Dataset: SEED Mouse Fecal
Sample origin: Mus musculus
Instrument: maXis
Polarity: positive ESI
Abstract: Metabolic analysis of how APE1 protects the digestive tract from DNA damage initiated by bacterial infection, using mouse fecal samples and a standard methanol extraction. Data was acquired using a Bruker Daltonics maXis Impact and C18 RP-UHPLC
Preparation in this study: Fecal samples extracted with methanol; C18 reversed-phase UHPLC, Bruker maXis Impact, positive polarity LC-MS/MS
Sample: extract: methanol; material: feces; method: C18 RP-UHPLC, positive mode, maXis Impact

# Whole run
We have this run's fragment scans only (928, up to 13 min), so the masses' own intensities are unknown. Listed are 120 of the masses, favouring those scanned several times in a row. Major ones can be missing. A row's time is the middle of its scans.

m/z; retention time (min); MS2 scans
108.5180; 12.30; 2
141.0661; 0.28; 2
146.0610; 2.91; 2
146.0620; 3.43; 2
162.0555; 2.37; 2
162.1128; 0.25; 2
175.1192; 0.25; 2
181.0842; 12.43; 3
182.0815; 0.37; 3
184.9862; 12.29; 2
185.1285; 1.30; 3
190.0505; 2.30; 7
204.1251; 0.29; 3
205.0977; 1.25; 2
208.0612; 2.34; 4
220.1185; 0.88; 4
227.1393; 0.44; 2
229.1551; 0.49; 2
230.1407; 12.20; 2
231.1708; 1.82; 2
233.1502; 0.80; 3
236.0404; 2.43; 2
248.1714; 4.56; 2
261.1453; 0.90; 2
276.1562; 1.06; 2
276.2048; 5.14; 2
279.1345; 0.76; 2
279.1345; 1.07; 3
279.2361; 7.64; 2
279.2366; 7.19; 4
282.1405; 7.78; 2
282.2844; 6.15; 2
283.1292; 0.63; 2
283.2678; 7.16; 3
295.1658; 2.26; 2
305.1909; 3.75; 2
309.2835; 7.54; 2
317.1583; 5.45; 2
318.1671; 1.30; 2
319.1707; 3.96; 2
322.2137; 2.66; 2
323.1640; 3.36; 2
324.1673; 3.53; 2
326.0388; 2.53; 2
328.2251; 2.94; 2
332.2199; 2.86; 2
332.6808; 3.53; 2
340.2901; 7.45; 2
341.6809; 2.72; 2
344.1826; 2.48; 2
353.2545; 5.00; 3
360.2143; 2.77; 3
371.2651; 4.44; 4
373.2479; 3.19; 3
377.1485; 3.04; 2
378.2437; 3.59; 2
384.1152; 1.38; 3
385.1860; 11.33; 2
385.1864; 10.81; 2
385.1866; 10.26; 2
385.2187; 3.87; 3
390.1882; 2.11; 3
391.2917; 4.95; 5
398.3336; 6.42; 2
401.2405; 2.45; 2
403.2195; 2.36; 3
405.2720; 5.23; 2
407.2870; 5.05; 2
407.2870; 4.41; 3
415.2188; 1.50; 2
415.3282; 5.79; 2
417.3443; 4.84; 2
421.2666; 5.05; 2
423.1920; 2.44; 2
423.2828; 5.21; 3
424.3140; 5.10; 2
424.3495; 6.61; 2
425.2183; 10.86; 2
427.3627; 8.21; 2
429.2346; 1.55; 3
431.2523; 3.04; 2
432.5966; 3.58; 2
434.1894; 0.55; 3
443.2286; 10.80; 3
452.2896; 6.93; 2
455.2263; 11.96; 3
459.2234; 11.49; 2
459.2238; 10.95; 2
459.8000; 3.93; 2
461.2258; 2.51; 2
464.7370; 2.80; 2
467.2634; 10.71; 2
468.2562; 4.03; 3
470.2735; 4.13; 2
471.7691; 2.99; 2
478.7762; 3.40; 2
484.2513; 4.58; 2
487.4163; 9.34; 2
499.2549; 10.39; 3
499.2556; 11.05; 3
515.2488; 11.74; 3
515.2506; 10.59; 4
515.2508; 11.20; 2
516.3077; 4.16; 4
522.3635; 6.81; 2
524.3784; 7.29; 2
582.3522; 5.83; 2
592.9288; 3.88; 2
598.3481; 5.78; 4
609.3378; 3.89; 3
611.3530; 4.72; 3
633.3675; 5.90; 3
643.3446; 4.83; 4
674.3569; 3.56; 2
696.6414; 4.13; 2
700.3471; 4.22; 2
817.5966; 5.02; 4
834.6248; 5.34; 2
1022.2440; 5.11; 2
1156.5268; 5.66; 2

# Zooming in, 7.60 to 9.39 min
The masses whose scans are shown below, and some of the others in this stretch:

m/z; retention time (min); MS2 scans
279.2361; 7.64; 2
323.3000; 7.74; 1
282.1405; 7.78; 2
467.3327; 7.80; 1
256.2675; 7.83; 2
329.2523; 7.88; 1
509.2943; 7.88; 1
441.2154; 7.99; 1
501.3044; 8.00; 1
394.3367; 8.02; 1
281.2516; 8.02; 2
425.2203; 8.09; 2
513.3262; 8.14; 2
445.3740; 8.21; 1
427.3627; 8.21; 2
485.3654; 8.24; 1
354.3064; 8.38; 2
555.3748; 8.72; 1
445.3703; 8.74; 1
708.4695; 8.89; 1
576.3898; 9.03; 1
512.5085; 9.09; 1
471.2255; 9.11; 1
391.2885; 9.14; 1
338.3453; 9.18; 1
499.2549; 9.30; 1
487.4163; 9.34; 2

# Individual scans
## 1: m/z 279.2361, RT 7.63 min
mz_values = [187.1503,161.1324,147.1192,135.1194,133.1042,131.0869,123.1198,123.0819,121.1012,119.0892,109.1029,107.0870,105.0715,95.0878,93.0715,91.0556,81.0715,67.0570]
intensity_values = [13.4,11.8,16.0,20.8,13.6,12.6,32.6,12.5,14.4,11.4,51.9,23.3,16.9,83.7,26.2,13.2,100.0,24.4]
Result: Best ion formula, uncertain: C18H31O2+.

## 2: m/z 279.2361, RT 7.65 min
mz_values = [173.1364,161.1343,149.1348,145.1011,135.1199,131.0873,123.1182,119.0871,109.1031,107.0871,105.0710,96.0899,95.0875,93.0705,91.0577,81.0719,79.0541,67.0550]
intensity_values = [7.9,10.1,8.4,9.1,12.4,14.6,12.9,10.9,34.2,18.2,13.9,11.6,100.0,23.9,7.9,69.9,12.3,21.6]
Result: Probably FA 18:3, C18H30O2, as [M+H]+.

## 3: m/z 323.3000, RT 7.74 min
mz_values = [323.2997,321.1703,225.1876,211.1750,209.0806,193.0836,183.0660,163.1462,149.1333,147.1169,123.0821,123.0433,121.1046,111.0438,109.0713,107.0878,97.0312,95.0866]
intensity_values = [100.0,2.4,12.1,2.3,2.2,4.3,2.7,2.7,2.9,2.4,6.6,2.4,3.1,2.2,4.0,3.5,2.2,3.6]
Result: Fragments with one fitting formula: 107.0878 C8H11+, 95.0866 C7H11+. Formula: undetermined. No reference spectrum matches.

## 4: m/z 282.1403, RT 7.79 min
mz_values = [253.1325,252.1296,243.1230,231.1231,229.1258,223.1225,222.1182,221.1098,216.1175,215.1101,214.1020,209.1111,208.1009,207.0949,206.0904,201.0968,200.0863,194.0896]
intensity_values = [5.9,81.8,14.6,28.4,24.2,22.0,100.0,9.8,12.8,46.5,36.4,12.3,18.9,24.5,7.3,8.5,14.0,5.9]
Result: Mass differences fit CH2O to 252.1296, C2H4O2 to 222.1182. Formula: undetermined. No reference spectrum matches.

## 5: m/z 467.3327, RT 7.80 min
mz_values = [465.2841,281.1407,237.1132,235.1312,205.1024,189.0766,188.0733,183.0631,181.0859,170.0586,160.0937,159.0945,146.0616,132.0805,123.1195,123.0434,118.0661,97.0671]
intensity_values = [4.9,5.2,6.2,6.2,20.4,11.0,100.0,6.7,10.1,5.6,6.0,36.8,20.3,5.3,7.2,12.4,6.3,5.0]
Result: Tentatively the lipid FA 18:2 amide of tryptophan (C29H42N2O3, [M+H]+).

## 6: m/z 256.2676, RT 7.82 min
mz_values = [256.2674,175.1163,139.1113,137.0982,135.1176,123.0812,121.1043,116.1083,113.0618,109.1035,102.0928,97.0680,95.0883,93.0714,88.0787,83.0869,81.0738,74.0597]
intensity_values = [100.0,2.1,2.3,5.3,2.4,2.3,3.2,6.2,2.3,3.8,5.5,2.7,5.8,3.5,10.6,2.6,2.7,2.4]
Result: Best ion formula, uncertain: C16H34NO+. This scan alone may not settle the call.

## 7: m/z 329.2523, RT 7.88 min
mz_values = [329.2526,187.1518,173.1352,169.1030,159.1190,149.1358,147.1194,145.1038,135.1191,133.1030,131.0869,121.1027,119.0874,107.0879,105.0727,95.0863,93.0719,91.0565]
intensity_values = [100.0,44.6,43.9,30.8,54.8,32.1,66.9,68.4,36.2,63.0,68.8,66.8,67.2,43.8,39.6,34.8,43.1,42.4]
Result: Fragments with one fitting formula: 135.1191 C10H15+, 121.1027 C9H13+, 107.0879 C8H11+, 93.0719 C7H9+. Tentative formulas, best first: C22H33O2+, score 0.52. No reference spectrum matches.

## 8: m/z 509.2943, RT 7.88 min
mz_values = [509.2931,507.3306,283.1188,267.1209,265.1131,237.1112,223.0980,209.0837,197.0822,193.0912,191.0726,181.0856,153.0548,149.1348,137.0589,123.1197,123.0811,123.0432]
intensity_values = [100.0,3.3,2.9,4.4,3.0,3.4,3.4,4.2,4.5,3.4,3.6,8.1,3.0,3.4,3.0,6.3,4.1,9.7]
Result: Best ion formula, uncertain: C29H42NaO6+. Another ion of the same compound would help confirm this.

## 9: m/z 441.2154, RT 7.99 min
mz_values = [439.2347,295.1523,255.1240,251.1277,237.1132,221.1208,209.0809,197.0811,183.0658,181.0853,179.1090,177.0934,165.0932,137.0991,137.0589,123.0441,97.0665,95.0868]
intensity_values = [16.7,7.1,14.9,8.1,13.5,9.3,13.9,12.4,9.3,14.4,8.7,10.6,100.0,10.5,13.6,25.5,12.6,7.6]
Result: Fragments with one fitting formula: 95.0868 C7H11+. Tentative formulas, best first: C22H33O9+, score 0.23. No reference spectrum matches.

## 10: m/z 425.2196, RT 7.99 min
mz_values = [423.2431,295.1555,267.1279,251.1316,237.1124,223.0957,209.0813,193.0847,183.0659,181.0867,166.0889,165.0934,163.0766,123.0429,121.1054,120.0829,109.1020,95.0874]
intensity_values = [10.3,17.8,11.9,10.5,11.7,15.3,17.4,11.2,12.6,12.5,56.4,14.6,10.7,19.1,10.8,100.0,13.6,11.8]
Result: Fragments with one fitting formula: 95.0874 C7H11+. Tentative formulas, best first: C23H29N4O4+, score 0.12. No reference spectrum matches.

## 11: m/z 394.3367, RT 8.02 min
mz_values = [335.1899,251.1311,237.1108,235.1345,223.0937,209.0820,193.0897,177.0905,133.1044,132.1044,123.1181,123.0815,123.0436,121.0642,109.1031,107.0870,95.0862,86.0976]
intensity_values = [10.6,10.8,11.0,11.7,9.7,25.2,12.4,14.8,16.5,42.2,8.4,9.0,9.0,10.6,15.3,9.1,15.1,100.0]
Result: Probably FA 18:2 amide of leucine, C24H43NO3, as [M+H]+.

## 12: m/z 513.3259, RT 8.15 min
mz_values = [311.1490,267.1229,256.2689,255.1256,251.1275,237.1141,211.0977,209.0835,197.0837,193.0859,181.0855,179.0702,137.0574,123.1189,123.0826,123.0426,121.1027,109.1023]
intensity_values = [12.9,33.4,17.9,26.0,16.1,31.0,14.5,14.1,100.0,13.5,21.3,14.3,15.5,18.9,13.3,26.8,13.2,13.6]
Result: Fragments with one fitting formula: 123.1189 C9H15+, 123.0826 C8H11O+, 121.1027 C9H13+, 109.1023 C8H13+. Formula: undetermined. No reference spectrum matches.

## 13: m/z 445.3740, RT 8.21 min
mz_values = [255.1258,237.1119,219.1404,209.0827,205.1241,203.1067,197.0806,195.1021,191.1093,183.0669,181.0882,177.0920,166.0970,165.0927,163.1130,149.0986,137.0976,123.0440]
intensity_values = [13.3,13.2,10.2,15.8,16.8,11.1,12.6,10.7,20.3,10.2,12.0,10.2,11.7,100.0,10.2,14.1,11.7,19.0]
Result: Ion formula C29H49O3+; adduct and structure open. This scan alone may not settle the call.

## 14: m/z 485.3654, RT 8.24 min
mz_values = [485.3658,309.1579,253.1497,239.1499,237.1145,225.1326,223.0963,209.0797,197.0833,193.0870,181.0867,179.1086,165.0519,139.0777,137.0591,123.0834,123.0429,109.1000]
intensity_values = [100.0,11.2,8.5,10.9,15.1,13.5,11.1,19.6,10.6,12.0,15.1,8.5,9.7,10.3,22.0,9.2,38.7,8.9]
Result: Ion C29H50NaO4+, likely [M+Na]+ of C29H50O4; structure open. Likely class: Prenol lipids. Another ion of the same compound would help confirm this.

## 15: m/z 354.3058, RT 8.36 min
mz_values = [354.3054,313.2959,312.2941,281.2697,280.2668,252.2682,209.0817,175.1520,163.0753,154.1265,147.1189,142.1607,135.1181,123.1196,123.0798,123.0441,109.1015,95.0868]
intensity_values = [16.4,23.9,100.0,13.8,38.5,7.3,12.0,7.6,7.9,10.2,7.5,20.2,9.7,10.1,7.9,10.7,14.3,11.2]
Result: Mass differences fit C2H2O to 312.2941. Fragments with one fitting formula: 142.1607 C9H20N+, 135.1181 C10H15+, 95.0868 C7H11+. Tentative formulas, best first: C21H40NO3+, score 0.34. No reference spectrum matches.

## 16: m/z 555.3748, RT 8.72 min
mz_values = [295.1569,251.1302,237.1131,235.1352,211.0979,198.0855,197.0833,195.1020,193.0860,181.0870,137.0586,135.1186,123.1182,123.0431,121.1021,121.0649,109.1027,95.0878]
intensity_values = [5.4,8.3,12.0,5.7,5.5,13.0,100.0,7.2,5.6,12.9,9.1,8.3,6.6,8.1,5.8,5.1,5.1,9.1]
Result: Fragments with one fitting formula: 135.1186 C10H15+, 123.1182 C9H15+, 109.1027 C8H13+, 95.0878 C7H11+. Tentative formulas, best first: C34H51O6+, score 0.11. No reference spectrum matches.

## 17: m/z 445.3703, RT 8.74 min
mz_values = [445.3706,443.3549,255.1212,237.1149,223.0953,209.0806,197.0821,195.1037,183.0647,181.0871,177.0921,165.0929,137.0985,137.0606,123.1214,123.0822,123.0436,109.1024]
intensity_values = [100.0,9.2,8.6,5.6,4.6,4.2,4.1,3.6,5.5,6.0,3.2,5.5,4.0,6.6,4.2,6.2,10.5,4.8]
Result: Fragments with one fitting formula: 137.0985 C9H13O+, 109.1024 C8H13+. Formula: undetermined. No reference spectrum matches.

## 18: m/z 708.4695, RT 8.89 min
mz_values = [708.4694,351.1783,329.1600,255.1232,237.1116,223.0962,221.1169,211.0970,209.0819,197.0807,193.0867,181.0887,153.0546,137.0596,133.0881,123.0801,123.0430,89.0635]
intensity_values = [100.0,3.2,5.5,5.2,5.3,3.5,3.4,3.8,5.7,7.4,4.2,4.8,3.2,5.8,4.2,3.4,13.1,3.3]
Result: Tentative formulas, best first: C39H66NO10+, score 0.20. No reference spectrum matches.

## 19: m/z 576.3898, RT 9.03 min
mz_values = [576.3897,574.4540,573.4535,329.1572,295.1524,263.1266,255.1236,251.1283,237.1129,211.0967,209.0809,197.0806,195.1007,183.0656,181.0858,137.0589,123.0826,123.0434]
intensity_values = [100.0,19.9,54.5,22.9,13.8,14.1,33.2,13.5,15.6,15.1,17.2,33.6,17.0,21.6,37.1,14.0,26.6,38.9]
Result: Fragments with one fitting formula: 123.0826 C8H11O+. Formula: undetermined. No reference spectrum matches.

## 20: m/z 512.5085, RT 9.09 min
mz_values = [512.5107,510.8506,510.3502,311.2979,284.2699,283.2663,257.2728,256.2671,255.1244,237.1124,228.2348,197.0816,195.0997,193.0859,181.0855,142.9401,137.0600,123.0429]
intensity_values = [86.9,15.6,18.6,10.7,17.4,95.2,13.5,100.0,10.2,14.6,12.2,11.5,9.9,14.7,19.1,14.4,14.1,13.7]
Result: Best ion formula, uncertain: C32H66NO3+. This scan alone may not settle the call.

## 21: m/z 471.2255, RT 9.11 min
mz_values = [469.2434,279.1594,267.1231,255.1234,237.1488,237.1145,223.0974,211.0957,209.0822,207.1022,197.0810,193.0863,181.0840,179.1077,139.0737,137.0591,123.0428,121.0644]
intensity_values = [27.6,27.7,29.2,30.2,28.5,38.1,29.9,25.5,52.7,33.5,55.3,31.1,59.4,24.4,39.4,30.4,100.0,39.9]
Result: Formula: undetermined. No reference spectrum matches.

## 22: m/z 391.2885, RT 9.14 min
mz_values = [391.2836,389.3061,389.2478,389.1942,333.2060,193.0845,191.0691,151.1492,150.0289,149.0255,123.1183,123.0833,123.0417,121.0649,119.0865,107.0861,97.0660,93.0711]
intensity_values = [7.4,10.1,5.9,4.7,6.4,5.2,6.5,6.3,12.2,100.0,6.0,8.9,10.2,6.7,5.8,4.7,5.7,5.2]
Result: Ion C24H39O4+, likely [M+H]+ of C24H38O4; structure open. Likely class: Benzene and substituted derivatives.

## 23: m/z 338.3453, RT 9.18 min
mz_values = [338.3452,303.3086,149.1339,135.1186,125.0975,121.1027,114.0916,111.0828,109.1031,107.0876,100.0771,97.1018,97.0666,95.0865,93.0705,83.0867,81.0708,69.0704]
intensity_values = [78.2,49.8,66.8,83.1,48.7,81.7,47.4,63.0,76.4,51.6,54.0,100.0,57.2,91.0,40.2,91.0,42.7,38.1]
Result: Mass differences fit H2O + NH3 to 303.3086. Ion C22H44NO+, likely [M+H]+ of C22H43NO; structure open. Likely class: Fatty Acyls.

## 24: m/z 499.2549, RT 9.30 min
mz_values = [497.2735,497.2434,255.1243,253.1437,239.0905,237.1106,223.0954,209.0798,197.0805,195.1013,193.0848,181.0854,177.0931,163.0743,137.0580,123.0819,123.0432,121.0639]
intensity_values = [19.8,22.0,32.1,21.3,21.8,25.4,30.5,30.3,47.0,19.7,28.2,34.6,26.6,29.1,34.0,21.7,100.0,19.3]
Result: Tentative formulas, best first: C25H39O10+, score 0.29; C23H40NaO10+, score 0.10. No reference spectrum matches.

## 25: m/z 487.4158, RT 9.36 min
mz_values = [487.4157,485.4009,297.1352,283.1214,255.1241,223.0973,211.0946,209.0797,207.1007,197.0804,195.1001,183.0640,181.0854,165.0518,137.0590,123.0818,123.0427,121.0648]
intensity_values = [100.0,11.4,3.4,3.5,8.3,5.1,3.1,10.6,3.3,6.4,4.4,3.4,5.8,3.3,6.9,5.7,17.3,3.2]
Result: Formula: undetermined. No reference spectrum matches.

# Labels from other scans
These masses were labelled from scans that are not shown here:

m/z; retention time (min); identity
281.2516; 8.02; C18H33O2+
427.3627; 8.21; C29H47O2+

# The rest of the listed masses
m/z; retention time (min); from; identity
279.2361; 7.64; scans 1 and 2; likely FA 18:3, C18H30O2 [M+H]+
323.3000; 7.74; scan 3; not assigned
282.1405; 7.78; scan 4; not assigned
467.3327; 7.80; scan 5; tentatively FA 18:2 amide of tryptophan, C29H42N2O3 [M+H]+
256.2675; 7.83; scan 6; tentatively C16H34NO+
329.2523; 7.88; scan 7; not assigned
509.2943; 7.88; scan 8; tentatively C29H42NaO6+
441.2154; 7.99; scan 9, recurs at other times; not assigned (perhaps background, or a peak's tail)
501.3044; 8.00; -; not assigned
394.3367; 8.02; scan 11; likely FA 18:2 amide of leucine, C24H43NO3 [M+H]+
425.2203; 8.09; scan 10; not assigned
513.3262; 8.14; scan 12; not assigned
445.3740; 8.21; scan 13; probably C29H49O3+
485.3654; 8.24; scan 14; probably C29H50O4 [M+Na]+
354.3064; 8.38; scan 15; not assigned
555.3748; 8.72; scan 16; not assigned
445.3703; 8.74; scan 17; not assigned
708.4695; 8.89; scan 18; not assigned
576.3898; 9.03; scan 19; not assigned
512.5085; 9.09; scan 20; tentatively C32H66NO3+
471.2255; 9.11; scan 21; not assigned
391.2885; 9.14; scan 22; probably C24H38O4 [M+H]+
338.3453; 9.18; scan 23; probably C22H43NO [M+H]+
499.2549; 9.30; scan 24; not assigned
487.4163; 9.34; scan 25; not assigned